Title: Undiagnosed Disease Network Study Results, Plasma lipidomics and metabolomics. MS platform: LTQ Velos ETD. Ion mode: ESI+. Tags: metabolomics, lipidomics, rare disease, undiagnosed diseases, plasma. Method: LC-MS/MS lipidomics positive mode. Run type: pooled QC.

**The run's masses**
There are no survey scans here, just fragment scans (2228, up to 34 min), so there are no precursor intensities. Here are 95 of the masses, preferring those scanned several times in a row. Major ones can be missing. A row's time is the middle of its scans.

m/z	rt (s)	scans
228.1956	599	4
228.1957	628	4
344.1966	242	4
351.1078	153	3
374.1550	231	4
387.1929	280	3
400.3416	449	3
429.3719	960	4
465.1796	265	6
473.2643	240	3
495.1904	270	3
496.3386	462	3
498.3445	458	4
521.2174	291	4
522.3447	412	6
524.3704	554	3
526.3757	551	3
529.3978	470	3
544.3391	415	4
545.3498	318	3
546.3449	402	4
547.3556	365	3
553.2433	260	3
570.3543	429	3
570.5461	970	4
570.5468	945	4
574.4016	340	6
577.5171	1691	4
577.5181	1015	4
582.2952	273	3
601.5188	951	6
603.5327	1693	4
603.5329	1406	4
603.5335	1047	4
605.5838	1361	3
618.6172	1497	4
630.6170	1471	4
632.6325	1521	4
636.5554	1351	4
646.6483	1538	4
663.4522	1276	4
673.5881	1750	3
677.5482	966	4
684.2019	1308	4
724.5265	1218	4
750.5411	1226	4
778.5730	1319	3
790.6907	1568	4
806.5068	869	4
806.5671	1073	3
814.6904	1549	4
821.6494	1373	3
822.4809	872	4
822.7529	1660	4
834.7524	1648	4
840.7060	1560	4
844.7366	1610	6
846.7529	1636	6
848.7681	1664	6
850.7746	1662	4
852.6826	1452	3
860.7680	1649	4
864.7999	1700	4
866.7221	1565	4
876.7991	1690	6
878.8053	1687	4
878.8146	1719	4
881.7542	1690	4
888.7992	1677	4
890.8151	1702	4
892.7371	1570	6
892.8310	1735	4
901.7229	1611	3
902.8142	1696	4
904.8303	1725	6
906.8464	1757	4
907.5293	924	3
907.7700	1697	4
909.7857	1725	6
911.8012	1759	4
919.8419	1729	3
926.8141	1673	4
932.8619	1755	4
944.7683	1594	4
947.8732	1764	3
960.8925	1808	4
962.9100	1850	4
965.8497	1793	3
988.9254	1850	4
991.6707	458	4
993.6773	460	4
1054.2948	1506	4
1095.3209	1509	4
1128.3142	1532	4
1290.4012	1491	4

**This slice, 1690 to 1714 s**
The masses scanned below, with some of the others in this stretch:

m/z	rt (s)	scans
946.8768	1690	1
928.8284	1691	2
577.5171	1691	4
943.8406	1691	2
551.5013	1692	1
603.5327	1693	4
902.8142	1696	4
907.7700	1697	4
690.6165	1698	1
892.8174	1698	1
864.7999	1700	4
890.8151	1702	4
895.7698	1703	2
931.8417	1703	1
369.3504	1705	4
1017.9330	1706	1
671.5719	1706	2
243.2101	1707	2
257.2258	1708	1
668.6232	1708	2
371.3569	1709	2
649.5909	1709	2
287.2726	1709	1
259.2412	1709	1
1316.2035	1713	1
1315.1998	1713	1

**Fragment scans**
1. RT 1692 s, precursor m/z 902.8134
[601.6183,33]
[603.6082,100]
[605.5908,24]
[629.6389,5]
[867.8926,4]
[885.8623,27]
Best ion formula, uncertain: C57H108NO6+.
Fragment ions:
m/z 603.6082 C41H79O2+

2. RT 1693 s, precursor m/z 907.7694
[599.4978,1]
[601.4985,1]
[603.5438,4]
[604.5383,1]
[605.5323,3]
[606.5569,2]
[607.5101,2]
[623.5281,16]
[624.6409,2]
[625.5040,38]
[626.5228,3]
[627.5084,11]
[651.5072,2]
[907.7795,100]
Best ion formula, uncertain: C57H104NaO6+. This scan alone may not settle the call.

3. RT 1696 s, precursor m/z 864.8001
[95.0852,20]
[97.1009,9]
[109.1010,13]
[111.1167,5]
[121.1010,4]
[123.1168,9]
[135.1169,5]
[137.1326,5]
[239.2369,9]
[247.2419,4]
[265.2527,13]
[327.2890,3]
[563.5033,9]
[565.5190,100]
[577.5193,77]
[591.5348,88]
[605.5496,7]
Level 3: TG 51:1 | C54H102O6 | [M+NH4]+.
Fragment ions:
m/z 95.0852 C7H11+
m/z 97.1009 C7H13+
m/z 109.1010 C8H13+
m/z 111.1167 C8H15+
m/z 121.1010 C9H13+
m/z 123.1168 C9H15+
m/z 135.1169 C10H15+
m/z 137.1326 C10H17+
m/z 239.2369 C16H31O+
m/z 265.2527 C18H33O+
m/z 563.5033 C36H67O4+
m/z 565.5190 C36H69O4+
m/z 577.5193 C37H69O4+
m/z 591.5348 C38H71O4+
m/z 605.5496 C39H73O4+

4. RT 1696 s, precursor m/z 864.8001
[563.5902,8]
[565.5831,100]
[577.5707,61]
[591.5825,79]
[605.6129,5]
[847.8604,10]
Composition C54H106NO6+; not identified further. This scan alone may not settle the call.

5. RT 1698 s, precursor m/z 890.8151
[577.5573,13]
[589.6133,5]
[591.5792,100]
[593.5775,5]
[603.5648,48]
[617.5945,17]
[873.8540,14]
Composition C56H108NO6+; not identified further. This scan alone may not settle the call.

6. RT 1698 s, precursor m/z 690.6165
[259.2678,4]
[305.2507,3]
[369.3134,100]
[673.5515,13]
Best ion formula, uncertain: C47H80NO2+. This scan alone may not settle the call.

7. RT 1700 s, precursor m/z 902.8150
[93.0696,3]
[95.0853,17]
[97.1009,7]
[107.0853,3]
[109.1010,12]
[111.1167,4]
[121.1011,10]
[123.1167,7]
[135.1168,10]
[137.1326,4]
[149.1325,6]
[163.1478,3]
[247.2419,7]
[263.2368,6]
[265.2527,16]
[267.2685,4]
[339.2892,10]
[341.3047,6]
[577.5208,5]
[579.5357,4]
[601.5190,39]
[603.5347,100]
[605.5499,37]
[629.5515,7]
Level 3: TG 54:3 | C57H104O6 | [M+NH4]+. Only the total of carbons and double bonds is known.
Fragment ions:
m/z 95.0853 C7H11+
m/z 97.1009 C7H13+
m/z 109.1010 C8H13+
m/z 111.1167 C8H15+
m/z 121.1011 C9H13+
m/z 123.1167 C9H15+
m/z 135.1168 C10H15+
m/z 149.1325 C11H17+
m/z 247.2419 C18H31+
m/z 263.2368 C18H31O+
m/z 265.2527 C18H33O+
m/z 339.2892 C21H39O3+
m/z 341.3047 C21H41O3+
m/z 577.5208 C37H69O4+
m/z 601.5190 C39H69O4+
m/z 603.5347 C39H71O4+
m/z 605.5499 C39H73O4+
m/z 629.5515 C41H73O4+

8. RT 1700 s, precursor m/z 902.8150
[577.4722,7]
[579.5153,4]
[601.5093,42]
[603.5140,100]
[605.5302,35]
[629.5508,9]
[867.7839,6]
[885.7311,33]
Best ion formula, uncertain: C57H108NO6+. Some main peaks are unassigned, so the spectrum may be mixed.

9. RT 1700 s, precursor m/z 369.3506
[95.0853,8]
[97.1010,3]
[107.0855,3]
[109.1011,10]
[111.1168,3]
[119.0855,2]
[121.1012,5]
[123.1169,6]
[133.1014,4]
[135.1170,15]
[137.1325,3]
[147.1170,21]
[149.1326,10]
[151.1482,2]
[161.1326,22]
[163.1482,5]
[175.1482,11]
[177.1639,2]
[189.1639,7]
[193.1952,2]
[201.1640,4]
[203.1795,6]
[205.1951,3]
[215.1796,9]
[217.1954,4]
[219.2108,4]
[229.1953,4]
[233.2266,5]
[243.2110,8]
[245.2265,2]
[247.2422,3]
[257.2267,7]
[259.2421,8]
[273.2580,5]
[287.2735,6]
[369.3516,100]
Composition C27H45+; not identified further.
Fragment ions:
m/z 95.0853 C7H11+
m/z 97.1010 C7H13+
m/z 107.0855 C8H11+
m/z 109.1011 C8H13+
m/z 111.1168 C8H15+
m/z 119.0855 C9H11+
m/z 121.1012 C9H13+
m/z 123.1169 C9H15+
m/z 133.1014 C10H13+
m/z 135.1170 C10H15+
m/z 137.1325 C10H17+
m/z 147.1170 C11H15+
m/z 149.1326 C11H17+
m/z 151.1482 C11H19+
m/z 161.1326 C12H17+
m/z 163.1482 C12H19+
m/z 175.1482 C13H19+
m/z 177.1639 C13H21+
m/z 189.1639 C14H21+
m/z 193.1952 C14H25+
m/z 201.1640 C15H21+
m/z 203.1795 C15H23+
m/z 205.1951 C15H25+
m/z 215.1796 C16H23+
m/z 217.1954 C16H25+
m/z 219.2108 C16H27+
m/z 229.1953 C17H25+
m/z 233.2266 C17H29+
m/z 243.2110 C18H27+
m/z 245.2265 C18H29+
m/z 247.2422 C18H31+
m/z 257.2267 C19H29+
m/z 259.2421 C19H31+
m/z 273.2580 C20H33+ (loss of C7H12)
m/z 287.2735 C21H35+ (loss of C6H10)
m/z 369.3516 precursor

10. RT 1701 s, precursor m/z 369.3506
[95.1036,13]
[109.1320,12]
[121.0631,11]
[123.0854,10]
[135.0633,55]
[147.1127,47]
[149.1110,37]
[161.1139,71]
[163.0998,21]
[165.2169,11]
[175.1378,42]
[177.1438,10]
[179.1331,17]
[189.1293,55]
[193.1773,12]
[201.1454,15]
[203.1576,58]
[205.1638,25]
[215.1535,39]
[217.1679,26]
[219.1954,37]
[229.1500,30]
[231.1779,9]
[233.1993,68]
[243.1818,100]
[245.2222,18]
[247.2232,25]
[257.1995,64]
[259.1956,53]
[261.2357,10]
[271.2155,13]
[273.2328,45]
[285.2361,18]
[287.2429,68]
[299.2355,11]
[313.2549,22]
Composition C27H45+; not identified further. This scan alone may not settle the call. Some main peaks are unassigned, so the spectrum may be mixed.

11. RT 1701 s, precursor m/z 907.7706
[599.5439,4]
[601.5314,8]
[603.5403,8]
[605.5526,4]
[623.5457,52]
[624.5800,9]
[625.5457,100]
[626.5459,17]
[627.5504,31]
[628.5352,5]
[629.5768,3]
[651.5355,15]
Appears at about the same time as scan 7, and the two masses fit one molecule, C57H104O6, as [M+NH4]+ there and [M+Na]+ here. The ion is then C57H104NaO6+.

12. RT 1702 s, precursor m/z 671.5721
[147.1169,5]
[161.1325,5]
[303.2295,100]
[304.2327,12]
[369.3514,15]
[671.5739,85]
A weak lead: CE 18:2, C45H76O2, [M+Na]+.
Fragment ions:
m/z 147.1169 C11H15+
m/z 161.1325 C12H17+
m/z 303.2295 C18H32NaO2+
m/z 369.3514 C27H45+
m/z 671.5739 precursor

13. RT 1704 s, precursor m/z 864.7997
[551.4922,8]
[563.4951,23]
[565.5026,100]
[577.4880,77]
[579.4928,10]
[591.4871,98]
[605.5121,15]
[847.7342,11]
Composition C54H106NO6+; not identified further. This scan alone may not settle the call. Some main peaks are unassigned, so the spectrum may be mixed.

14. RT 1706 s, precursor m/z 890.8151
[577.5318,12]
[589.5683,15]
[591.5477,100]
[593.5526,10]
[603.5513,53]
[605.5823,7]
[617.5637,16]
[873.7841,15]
Composition C56H108NO6+; not identified further. This scan alone may not settle the call.

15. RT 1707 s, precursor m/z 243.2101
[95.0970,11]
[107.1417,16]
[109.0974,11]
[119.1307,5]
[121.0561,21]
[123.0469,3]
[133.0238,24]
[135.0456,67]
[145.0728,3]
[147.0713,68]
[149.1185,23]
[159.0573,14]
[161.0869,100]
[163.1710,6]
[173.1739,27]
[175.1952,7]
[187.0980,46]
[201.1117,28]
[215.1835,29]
Composition C18H27+; not identified further. This scan alone may not settle the call. Some main peaks are unassigned, so the spectrum may be mixed.

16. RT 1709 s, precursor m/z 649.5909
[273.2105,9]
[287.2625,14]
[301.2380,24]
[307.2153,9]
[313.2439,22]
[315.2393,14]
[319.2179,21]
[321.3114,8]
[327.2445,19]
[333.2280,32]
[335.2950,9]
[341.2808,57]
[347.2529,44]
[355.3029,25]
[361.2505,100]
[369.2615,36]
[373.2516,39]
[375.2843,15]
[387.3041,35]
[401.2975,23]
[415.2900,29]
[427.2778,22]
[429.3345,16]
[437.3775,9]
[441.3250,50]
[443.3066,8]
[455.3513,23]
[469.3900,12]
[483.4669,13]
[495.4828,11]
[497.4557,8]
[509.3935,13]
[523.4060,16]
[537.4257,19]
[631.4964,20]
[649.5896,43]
Elutes with scan 12, and together they fit one molecule, C45H76O2, as [M+Na]+ there and [M+H]+ here. The ion is then C45H77O2+.

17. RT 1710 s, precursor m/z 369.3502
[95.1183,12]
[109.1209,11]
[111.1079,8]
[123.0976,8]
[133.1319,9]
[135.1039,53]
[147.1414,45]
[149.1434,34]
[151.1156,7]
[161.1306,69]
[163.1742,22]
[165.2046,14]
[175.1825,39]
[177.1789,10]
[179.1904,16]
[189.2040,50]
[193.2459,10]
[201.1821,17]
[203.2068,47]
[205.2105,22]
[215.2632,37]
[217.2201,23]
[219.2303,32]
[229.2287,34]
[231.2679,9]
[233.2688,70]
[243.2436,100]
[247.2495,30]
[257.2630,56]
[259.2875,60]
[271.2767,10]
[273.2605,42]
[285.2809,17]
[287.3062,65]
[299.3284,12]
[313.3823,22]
Best ion formula, uncertain: C27H45+. This scan alone may not settle the call. Some main peaks are unassigned, so the spectrum may be mixed.

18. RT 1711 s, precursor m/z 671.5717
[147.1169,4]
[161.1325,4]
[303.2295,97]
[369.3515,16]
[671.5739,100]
A weak lead: CE 18:2, C45H76O2, [M+Na]+.
Fragment ions:
m/z 147.1169 C11H15+
m/z 161.1325 C12H17+
m/z 303.2295 C18H32NaO2+
m/z 369.3515 C27H45+
m/z 671.5739 precursor

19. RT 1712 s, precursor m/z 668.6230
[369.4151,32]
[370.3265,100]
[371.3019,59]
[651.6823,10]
Best ion formula, uncertain: C45H80NO2+. What was isolated is the M+2 isotope of that ion.

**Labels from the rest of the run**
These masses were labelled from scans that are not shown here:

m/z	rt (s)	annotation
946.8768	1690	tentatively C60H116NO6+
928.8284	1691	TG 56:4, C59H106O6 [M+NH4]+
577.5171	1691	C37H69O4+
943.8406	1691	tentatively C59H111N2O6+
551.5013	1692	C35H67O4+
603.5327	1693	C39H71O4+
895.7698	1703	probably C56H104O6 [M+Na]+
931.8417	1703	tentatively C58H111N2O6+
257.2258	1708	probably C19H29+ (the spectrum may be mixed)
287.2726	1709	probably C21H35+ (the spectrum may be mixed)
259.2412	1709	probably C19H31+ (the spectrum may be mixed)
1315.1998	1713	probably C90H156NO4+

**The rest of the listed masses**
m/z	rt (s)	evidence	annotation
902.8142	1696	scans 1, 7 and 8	TG 54:3, C57H104O6 [M+NH4]+
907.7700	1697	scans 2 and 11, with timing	probably [M+Na]+ of the molecule that gives 902.8142 (TG 54:3)
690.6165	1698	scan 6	tentatively C47H80NO2+
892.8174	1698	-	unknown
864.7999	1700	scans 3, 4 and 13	TG 51:1, C54H102O6 [M+NH4]+
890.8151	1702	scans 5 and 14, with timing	probably [M+NH4]+ of the molecule that gives 895.7698 (C56H104O6)
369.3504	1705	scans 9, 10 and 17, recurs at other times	C27H45+ (perhaps background, or a peak's tail)
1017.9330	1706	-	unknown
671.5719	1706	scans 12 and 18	tentatively CE 18:2, C45H76O2 [M+Na]+
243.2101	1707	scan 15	probably C18H27+ (the spectrum may be mixed)
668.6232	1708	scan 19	perhaps an isotope peak of C45H80NO2+
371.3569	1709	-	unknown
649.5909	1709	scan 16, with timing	probably [M+H]+ of the molecule that gives 671.5719 (tentatively CE 18:2)
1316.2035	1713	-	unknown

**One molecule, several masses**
- At 1696 s, 2 masses probably come from one molecule, TG 54:3 (C57H104O6): 902.8142 [M+NH4]+ and 907.7700 [M+Na]+.
- At 1703 s, 2 masses probably come from one molecule, C56H104O6: 895.7698 [M+Na]+ and 890.8151 [M+NH4]+.
- At 1706 s, 2 masses probably come from one molecule, tentatively CE 18:2 (C45H76O2): 671.5719 [M+Na]+ and 649.5909 [M+H]+.